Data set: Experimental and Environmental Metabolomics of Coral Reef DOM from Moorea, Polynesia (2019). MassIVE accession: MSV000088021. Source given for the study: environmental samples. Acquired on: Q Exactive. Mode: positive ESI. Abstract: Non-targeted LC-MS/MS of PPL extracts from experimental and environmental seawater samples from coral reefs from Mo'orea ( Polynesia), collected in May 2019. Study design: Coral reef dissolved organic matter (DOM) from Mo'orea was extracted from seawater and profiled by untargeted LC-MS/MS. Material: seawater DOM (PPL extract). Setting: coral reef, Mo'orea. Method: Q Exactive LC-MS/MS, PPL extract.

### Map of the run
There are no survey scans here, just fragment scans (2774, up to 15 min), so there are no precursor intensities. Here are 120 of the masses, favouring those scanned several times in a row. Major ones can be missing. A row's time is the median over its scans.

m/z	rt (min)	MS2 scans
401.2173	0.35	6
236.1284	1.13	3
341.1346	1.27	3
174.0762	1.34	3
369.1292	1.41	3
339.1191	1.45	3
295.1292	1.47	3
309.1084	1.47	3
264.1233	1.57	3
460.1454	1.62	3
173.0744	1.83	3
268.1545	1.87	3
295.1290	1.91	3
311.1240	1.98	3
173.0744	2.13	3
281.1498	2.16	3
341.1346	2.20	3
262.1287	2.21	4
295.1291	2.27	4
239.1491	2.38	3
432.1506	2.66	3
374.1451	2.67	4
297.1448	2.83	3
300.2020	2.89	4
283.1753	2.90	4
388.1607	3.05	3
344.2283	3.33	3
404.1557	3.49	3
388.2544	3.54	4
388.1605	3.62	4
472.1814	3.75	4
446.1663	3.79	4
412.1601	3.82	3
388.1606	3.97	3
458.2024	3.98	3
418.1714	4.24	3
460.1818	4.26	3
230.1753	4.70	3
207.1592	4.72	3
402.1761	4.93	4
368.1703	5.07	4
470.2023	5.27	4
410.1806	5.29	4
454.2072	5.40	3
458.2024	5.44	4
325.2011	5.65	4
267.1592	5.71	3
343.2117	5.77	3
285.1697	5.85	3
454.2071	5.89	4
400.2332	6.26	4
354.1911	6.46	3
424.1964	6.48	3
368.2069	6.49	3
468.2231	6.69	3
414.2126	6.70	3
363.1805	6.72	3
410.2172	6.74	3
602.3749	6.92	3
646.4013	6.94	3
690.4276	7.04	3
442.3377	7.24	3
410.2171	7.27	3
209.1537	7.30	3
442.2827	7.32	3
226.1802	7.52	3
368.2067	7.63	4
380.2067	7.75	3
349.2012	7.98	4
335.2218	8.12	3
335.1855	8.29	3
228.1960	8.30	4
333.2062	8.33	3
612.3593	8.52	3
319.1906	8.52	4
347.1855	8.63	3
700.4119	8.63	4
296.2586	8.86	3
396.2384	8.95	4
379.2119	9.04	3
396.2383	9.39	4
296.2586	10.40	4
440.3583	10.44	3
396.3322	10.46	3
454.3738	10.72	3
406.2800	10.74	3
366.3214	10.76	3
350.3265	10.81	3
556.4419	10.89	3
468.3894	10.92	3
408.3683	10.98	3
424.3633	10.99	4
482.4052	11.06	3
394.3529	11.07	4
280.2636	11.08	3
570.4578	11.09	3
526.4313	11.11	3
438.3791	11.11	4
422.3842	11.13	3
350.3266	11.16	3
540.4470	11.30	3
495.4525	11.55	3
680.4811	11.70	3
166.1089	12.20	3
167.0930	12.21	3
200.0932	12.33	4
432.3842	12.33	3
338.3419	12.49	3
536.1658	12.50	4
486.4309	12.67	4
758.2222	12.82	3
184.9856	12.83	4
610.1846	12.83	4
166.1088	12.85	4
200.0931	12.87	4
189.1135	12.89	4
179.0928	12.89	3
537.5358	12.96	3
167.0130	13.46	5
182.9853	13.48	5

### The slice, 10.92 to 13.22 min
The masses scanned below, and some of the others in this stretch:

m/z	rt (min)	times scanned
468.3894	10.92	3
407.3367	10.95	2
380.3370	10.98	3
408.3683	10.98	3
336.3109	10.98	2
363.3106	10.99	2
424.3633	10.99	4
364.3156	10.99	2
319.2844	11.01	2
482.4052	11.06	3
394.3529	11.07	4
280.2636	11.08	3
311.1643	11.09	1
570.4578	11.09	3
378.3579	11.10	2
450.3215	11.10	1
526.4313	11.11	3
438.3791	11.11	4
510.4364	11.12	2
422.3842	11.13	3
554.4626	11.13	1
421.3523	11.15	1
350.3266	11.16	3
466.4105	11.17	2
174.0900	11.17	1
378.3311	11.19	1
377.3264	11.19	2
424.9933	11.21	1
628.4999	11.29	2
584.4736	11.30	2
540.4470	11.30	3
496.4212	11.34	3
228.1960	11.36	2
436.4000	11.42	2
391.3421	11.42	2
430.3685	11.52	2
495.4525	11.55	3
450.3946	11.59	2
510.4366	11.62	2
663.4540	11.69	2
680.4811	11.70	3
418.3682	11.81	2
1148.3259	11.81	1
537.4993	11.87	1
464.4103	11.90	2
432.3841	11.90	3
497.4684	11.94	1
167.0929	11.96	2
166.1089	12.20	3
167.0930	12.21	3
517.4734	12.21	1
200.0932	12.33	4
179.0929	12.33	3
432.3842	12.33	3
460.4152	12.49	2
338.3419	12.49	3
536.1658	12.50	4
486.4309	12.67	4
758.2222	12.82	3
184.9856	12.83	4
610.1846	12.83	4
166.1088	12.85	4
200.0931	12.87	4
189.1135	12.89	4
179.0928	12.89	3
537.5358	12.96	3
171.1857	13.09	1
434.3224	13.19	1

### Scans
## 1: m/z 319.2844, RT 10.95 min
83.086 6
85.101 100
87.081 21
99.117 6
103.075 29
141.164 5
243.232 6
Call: The ion is C18H39O4+. Class: Organooxygen compounds.
Fragment ions:
243.232 C15H31O2+ loss of C3H8O2
141.164 C10H21+
103.075 C5H11O2+
99.117 C7H15+
87.081 C5H11O+
85.101 C6H13+
83.086 C6H11+

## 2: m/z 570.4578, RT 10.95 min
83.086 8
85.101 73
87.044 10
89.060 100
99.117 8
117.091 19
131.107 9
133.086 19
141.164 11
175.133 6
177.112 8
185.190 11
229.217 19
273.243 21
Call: Ion C29H64NO9+, likely [M+NH4]+ of C29H60O9; structure open. Class: Organooxygen compounds.
Fragment ions:
273.243 C16H33O3+
229.217 C14H29O2+
185.190 C12H25O+
177.112 C8H17O4+
175.133 C9H19O3+
141.164 C10H21+
133.086 C6H13O3+
131.107 C7H15O2+
117.091 C6H13O2+
99.117 C7H15+
89.060 C4H9O2+
87.044 C4H7O2+
85.101 C6H13+
83.086 C6H11+

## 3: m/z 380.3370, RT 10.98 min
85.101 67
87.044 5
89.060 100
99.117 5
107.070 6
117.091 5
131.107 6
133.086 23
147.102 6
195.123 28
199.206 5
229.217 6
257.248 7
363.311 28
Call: [M+NH4]+ of C20H42O5: 3,6,9,12-Tetraoxatetracosan-1-ol, CCCCCCCCCCCCOCCOCCOCCOCCO, or an isomer much like it. Class: Organooxygen compounds.
Structure candidates for C20H42O5 [M+NH4]+, most likely first:
3,6,9,12-Tetraoxatetracosan-1-ol, CCCCCCCCCCCCOCCOCCOCCOCCO (0.32)
CCCCCCCCCCOCCOCCOCC(C)OCC(C)O (in silico) (0.07)
not listed (0.61)
Fragment ions:
363.311 C20H43O5+ loss of NH3
199.206 C13H27O+
195.123 C8H19O5+
147.102 C7H15O3+
131.107 C7H15O2+
117.091 C6H13O2+
107.070 C4H11O3+
99.117 C7H15+
87.044 C4H7O2+
85.101 C6H13+

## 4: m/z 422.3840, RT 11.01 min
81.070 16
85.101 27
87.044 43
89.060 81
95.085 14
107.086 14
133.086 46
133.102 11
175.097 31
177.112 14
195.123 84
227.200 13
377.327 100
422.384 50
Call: Ion C23H52NO5+, likely [M+NH4]+ of C23H48O5; structure open.
Structure candidates for C23H48O5 [M+NH4]+, most likely first:
2-[2-[2-(2-pentadecoxyethoxy)ethoxy]ethoxy]ethanol, CCCCCCCCCCCCCCCOCCOCCOCCOCCO (0.45)
CCCCCCCCCCCC(C)CCOCCOCCOCCOCCO (in silico) (0.03)
not listed (0.52)
Fragment ions:
422.384 C23H52NO5+ (precursor)
377.327 C21H45O5+ loss of C2H7N
227.200 C14H27O2+
195.123 C8H19O5+
175.097 C8H15O4+
133.102 C10H13+
107.086 C8H11+
95.085 C7H11+
87.044 C4H7O2+
85.101 C6H13+
81.070 C6H9+

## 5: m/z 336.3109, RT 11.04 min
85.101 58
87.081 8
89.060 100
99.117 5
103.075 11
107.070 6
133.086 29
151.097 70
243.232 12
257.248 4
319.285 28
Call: Likely Triethylene Glycol Monododecyl Ether, CCCCCCCCCCCCOCCOCCOCCO or a close isomer (C18H38O4, [M+NH4]+). Class: Organooxygen compounds.
Fragment ions:
319.285 C18H39O4+ loss of NH3
257.248 C16H33O2+
243.232 C15H31O2+
151.097 C6H15O4+
107.070 C4H11O3+
103.075 C5H11O2+
99.117 C7H15+
87.081 C5H11O+
85.101 C6H13+

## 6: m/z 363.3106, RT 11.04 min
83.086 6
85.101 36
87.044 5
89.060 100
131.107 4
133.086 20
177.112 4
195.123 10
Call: Comes out with scan 3, and the two masses fit one molecule, C20H42O5, as [M+NH4]+ there and [M+H]+ here. That would make the ion C20H43O5+.
Fragment ions:
195.123 C8H19O5+
131.107 C7H15O2+
87.044 C4H7O2+
85.101 C6H13+
83.086 C6H11+

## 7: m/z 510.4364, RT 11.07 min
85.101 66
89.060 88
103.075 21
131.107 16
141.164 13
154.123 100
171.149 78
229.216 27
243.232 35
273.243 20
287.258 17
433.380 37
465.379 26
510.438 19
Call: The ion is C27H60NO7+.
Fragment ions:
510.438 C27H60NO7+ (precursor)
465.379 C25H53O7+ loss of C2H7N
273.243 C16H33O3+
243.232 C15H31O2+
229.216 C14H29O2+
154.123 C9H16NO+
141.164 C10H21+
131.107 C7H15O2+
103.075 C5H11O2+
85.101 C6H13+

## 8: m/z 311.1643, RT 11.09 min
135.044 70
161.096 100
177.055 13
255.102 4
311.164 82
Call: [M+H]+ of Avobenzone (C20H22O3); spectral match. COc1ccc(C(=O)CC(=O)c2ccc(C(C)(C)C)cc2)cc1. Compound class: Linear 1,3-diarylpropanoids.
Fragment ions:
311.164 C20H23O3+ (precursor)
255.102 C16H15O3+ loss of C4H8
177.055 C10H9O3+
161.096 C11H13O+
135.044 C8H7O2+ methylenedioxybenzyl or methoxybenzoyl

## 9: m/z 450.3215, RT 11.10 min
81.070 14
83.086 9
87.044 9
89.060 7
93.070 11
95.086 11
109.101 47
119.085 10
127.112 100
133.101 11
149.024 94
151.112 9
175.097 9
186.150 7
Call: Ion formula probably C26H44NO5+. Class: Benzene and substituted derivatives.
Fragment ions:
186.150 C10H20NO2+
175.097 C8H15O4+
151.112 C10H15O+
149.024 C8H5O3+
133.101 C10H13+
127.112 C8H15O+
119.085 C9H11+
109.101 C8H13+
95.086 C7H11+
93.070 C7H9+
87.044 C4H7O2+
83.086 C6H11+
81.070 C6H9+

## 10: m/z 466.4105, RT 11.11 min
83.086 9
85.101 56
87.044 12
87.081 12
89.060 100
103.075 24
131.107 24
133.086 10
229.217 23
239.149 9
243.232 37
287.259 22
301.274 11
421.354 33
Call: Ion C25H56NO6+, likely [M+NH4]+ of C25H52O6; structure open.
Fragment ions:
421.354 C23H49O6+ loss of C2H7N
243.232 C15H31O2+
239.149 C10H23O6+
229.217 C14H29O2+
131.107 C7H15O2+
103.075 C5H11O2+
87.081 C5H11O+
87.044 C4H7O2+
85.101 C6H13+
83.086 C6H11+

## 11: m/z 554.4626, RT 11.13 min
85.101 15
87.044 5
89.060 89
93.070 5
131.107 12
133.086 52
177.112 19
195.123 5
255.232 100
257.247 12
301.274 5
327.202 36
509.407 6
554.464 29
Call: Ion formula probably C29H64NO8+.
Structure candidates for C29H60O8 [M+NH4]+, most likely first:
CCCCCCCCCCCCCCCOCCOCCOCCOCCOCCOCCOCCO (0.36)
not listed (0.64)
Fragment ions:
554.464 C29H64NO8+ (precursor)
509.407 C27H57O8+ loss of C2H7N
327.202 C14H31O8+
301.274 C18H37O3+
257.247 C16H33O2+
255.232 C16H31O2+
195.123 C8H19O5+
131.107 C7H15O2+
93.070 C7H9+
87.044 C4H7O2+
85.101 C6H13+

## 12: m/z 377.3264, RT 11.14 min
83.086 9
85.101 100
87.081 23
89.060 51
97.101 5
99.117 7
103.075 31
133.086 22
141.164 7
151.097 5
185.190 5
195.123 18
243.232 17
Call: Ion C21H45O5+, likely [M+H]+ of C21H44O5; structure open. Class: Organooxygen compounds.
Fragment ions:
243.232 C15H31O2+
195.123 C8H19O5+
185.190 C12H25O+
151.097 C6H15O4+
141.164 C10H21+
103.075 C5H11O2+
99.117 C7H15+
97.101 C7H13+
87.081 C5H11O+
85.101 C6H13+
83.086 C6H11+

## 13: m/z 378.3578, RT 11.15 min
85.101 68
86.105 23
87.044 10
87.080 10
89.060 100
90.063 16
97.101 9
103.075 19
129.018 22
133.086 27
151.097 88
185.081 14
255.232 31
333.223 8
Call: [M+NH4]+ of C21H44O4; a weak lead is 2-[2-(2-pentadecoxyethoxy)ethoxy]ethanol, CCCCCCCCCCCCCCCOCCOCCOCCO or something close to it. Class: Organooxygen compounds.
Structure candidates for C21H44O4 [M+NH4]+, most likely first:
2-[2-(2-pentadecoxyethoxy)ethoxy]ethanol, CCCCCCCCCCCCCCCOCCOCCOCCO (0.28)
not listed (0.72)
Fragment ions:
151.097 C6H15O4+
103.075 C5H11O2+
97.101 C7H13+
87.080 C5H11O+
87.044 C4H7O2+
85.101 C6H13+

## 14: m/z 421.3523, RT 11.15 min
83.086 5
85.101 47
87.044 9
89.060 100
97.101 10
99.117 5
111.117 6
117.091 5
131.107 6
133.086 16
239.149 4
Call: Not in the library, but it fragments like Laureth-5 (CCCCCCCCCCCCOCCOCCOCCOCCOCCO) offset by +14.0157 = +CH2. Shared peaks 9, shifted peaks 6. Formula C23H48O6, [M+H]+. The formula is firmer than the structure.
Fragment ions:
239.149 C10H23O6+
131.107 C7H15O2+
117.091 C6H13O2+
111.117 C8H15+
99.117 C7H15+
97.101 C7H13+
87.044 C4H7O2+
85.101 C6H13+
83.086 C6H11+

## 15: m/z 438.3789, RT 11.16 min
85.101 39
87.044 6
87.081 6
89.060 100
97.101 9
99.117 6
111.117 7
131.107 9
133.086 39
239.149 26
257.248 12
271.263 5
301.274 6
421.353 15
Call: Elutes with scan 14, and the two masses fit one molecule, C23H48O6, as [M+H]+ there and [M+NH4]+ here. That would make the ion C23H52NO6+.
Fragment ions:
421.353 C23H49O6+ loss of NH3
239.149 C10H23O6+
131.107 C7H15O2+
111.117 C8H15+
99.117 C7H15+
97.101 C7H13+
87.081 C5H11O+
87.044 C4H7O2+
85.101 C6H13+

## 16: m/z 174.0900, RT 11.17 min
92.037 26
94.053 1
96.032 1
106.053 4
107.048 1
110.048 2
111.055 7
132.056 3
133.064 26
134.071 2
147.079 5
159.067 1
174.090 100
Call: Losses from the precursor: HCN to 147.079. Low-mass fragments fit 134.071 C7H8N3+, 132.056 C7H6N3+.

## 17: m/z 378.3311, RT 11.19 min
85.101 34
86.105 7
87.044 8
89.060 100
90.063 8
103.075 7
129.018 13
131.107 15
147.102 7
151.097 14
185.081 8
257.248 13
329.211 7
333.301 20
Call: Ion formula probably C21H45O5+. What was isolated is the M+1 isotope of that ion.

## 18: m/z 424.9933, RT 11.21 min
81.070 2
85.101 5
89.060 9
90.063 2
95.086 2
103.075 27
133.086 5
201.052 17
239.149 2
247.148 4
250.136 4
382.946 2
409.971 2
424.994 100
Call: Low-mass fragments fit 133.086 C6H13O3+, 103.075 C5H11O2+, 95.086 C7H11+, 89.060 C4H9O2+, 85.101 C6H13+, 81.070 C6H9+. Possible markers: 133.086 (polyethylene glycol unit), 89.060 (polyethylene glycol unit). Candidate ion formulas, none certain: C15H14KO10S+ 0.09.

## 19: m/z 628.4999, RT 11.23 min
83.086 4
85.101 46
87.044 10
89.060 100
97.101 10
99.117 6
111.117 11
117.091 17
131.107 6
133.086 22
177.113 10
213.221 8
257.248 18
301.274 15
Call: [M+NH4]+ of C32H66O10; a weak lead is CCCCCCCCCCCCCCOCCOCCOCCOCCOCCOCCOCCOCCOCCO or something close to it. Class: Organooxygen compounds.
Fragment ions:
301.274 C18H37O3+
257.248 C16H33O2+
213.221 C14H29O+
177.113 C8H17O4+
133.086 C6H13O3+
131.107 C7H15O2+
117.091 C6H13O2+
111.117 C8H15+
99.117 C7H15+
97.101 C7H13+
89.060 C4H9O2+
87.044 C4H7O2+
85.101 C6H13+
83.086 C6H11+

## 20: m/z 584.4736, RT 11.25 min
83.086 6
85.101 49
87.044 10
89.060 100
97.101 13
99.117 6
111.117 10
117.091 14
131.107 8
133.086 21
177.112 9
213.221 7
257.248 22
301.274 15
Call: [M+NH4]+ of C30H62O9; a weak lead is CCCCCCCCOCCOCCOCCOCCOCCOCCOCCOCCOCCCCCC or something close to it. Class: Organooxygen compounds.
Fragment ions:
301.274 C18H37O3+
257.248 C16H33O2+
213.221 C14H29O+
177.112 C8H17O4+
133.086 C6H13O3+
131.107 C7H15O2+
117.091 C6H13O2+
111.117 C8H15+
99.117 C7H15+
97.101 C7H13+
89.060 C4H9O2+
87.044 C4H7O2+
85.101 C6H13+
83.086 C6H11+

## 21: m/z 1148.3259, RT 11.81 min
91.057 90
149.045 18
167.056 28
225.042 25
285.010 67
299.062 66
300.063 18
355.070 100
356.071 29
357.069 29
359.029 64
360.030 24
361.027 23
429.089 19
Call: Low-mass fragments fit 167.056 C6H7N4O2+.

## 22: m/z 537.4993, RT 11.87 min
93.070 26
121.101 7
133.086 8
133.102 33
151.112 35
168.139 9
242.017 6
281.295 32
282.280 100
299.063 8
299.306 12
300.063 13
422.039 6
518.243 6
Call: Ion formula probably C33H65N2O3+.
Fragment ions:
299.306 C18H39N2O+
282.280 C18H36NO+
281.295 C18H37N2+
168.139 C10H18NO+
151.112 C10H15O+
133.102 C10H13+
121.101 C9H13+
93.070 C7H9+

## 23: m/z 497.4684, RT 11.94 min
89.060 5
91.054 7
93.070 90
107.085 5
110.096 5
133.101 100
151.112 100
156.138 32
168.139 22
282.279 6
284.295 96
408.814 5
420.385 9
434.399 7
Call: Candidate ion formulas, none certain: C30H61N2O3+ 0.87. Top candidate: [M+H]+ of C30H60N2O3. Under C30H61N2O3+: assigned ions: 434.399 C28H52NO2+, 420.385 C27H50NO2+, 284.295 C18H38NO+, 282.279 C18H36NO+, 168.139 C10H18NO+, 156.138 C9H18NO+, 151.112 C10H15O+, 133.101 C10H13+, 110.096 C7H12N+, 107.085 C8H11+, 93.070 C7H9+, 91.054 C7H7+.

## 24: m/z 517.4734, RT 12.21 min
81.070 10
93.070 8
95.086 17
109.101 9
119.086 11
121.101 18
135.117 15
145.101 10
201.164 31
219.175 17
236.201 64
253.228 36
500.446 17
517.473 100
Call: Ion formula probably C33H61N2O2+.
Fragment ions:
517.473 C33H61N2O2+ (precursor)
500.446 C33H58NO2+ loss of NH3
253.228 C15H29N2O+
236.201 C15H26NO+
219.175 C15H23O+
201.164 C15H21+
145.101 C11H13+
135.117 C10H15+
121.101 C9H13+
119.086 C9H11+
109.101 C8H13+
95.086 C7H11+
93.070 C7H9+
81.070 C6H9+

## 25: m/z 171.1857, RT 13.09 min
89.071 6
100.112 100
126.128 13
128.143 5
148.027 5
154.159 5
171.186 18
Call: Ion C10H23N2+, likely [M+H]+ of C10H22N2; structure open.
Fragment ions:
171.186 C10H23N2+ (precursor)
154.159 C10H20N+ loss of NH3
128.143 C8H18N+ loss of C2H5N
126.128 C8H16N+ loss of C2H7N
100.112 C6H14N+ loss of C4H9N

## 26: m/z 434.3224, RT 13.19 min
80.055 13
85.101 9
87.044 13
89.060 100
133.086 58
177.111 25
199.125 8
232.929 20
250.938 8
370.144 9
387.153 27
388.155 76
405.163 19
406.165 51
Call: Low-mass fragments fit 133.086 C6H13O3+, 89.060 C4H9O2+, 87.044 C4H7O2+, 85.101 C6H13+. Possible markers: 133.086 (polyethylene glycol unit), 89.060 (polyethylene glycol unit).

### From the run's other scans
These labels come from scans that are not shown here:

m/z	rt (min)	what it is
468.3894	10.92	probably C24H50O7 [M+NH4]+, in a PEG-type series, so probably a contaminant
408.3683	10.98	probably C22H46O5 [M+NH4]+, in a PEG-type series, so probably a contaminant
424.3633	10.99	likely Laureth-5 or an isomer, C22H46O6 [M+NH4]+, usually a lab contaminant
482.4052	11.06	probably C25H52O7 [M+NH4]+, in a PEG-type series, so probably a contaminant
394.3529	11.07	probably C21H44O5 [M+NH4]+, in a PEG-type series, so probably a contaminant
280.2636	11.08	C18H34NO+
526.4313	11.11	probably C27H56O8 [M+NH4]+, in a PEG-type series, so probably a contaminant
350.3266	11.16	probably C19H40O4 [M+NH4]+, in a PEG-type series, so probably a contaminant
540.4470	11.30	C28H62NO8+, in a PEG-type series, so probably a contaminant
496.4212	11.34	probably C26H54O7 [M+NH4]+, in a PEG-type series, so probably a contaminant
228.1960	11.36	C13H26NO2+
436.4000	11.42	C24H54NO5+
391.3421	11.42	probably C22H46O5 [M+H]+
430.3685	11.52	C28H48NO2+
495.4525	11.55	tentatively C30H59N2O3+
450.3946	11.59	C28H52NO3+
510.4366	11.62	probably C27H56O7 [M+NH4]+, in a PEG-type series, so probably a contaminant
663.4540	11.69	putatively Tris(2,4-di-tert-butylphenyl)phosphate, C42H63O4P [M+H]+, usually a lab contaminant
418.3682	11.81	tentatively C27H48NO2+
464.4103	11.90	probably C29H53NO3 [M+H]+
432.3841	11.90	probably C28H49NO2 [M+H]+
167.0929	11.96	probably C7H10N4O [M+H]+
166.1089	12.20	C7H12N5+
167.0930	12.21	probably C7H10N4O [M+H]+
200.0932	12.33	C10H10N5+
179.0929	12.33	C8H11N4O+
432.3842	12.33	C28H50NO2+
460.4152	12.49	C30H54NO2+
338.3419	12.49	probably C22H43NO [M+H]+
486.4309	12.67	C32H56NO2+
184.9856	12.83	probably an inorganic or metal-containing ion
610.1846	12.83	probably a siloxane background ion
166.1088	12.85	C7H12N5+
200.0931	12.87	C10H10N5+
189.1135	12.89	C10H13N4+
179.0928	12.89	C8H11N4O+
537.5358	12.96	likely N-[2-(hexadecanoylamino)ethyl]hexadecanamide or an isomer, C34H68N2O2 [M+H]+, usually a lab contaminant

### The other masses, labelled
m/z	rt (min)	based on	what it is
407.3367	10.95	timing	probably [M+H]+ of the molecule that gives 424.3633 (likely Laureth-5 or an isomer), usually a lab contaminant
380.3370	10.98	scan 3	3,6,9,12-Tetraoxatetracosan-1-ol or an isomer, C20H42O5 [M+NH4]+, usually a lab contaminant
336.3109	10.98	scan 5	likely Triethylene Glycol Monododecyl Ether or an isomer, C18H38O4 [M+NH4]+, usually a lab contaminant
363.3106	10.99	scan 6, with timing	probably [M+H]+ of the molecule that gives 380.3370 (3,6,9,12-Tetraoxatetracosan-1-ol or an isomer), usually a lab contaminant
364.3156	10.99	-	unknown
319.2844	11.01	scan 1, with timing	probably [M+H]+ of the molecule that gives 336.3109 (likely Triethylene Glycol Monododecyl Ether or an isomer), usually a lab contaminant
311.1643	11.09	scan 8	putatively Avobenzone, C20H22O3 [M+H]+
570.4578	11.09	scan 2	probably C29H60O9 [M+NH4]+, in a PEG-type series, so probably a contaminant
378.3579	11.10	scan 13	tentatively 2-[2-(2-pentadecoxyethoxy)ethoxy]ethanol or an isomer, C21H44O4 [M+NH4]+, usually a lab contaminant
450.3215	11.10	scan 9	tentatively C26H44NO5+
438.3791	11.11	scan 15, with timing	probably [M+NH4]+ of the molecule that gives 421.3523 (C23H48O6)
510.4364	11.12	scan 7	C27H60NO7+, in a PEG-type series, so probably a contaminant
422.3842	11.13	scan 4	probably C23H48O5 [M+NH4]+, in a PEG-type series, so probably a contaminant
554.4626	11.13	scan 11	tentatively C29H64NO8+, in a PEG-type series, so probably a contaminant
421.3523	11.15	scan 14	probably C23H48O6 [M+H]+
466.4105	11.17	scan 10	probably C25H52O6 [M+NH4]+, in a PEG-type series, so probably a contaminant
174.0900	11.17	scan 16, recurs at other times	unknown (perhaps background, or a peak's tail)
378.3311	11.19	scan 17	perhaps an isotope peak of C21H45O5+
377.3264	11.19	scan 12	probably C21H44O5 [M+H]+
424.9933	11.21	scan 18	unknown
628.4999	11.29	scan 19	tentatively CCCCCCCCCCCCCCOCCOCCOCCOCCOCCOCCOCCOCCOCCO or an isomer, C32H66O10 [M+NH4]+, usually a lab contaminant
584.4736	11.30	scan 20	tentatively CCCCCCCCOCCOCCOCCOCCOCCOCCOCCOCCOCCCCCC or an isomer, C30H62O9 [M+NH4]+, usually a lab contaminant
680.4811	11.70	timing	probably [M+NH4]+ of the molecule that gives 663.4540 (putatively Tris(2,4-di-tert-butylphenyl)phosphate), usually a lab contaminant
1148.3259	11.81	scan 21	unknown
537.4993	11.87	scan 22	tentatively C33H65N2O3+
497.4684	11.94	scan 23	unknown
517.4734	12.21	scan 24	tentatively C33H61N2O2+
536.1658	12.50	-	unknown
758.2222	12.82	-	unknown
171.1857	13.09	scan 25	probably C10H22N2 [M+H]+
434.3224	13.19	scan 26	unknown

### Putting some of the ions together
- At 10.98 min, 2 masses probably come from one molecule, 3,6,9,12-Tetraoxatetracosan-1-ol or an isomer (C20H42O5), usually a lab contaminant: 380.3370 [M+NH4]+ and 363.3106 [M+H]+.
- At 10.98 min, 2 masses probably come from one molecule, likely Triethylene Glycol Monododecyl Ether or an isomer (C18H38O4), usually a lab contaminant: 336.3109 [M+NH4]+ and 319.2844 [M+H]+.
- At 10.99 min, 2 masses probably come from one molecule, likely Laureth-5 or an isomer (C22H46O6), usually a lab contaminant: 424.3633 [M+NH4]+ and 407.3367 [M+H]+.
- At 11.15 min, 2 masses probably come from one molecule, C23H48O6: 421.3523 [M+H]+ and 438.3791 [M+NH4]+.
- At 11.69 min, 2 masses probably come from one molecule, putatively Tris(2,4-di-tert-butylphenyl)phosphate (C42H63O4P), usually a lab contaminant: 663.4540 [M+H]+ and 680.4811 [M+NH4]+.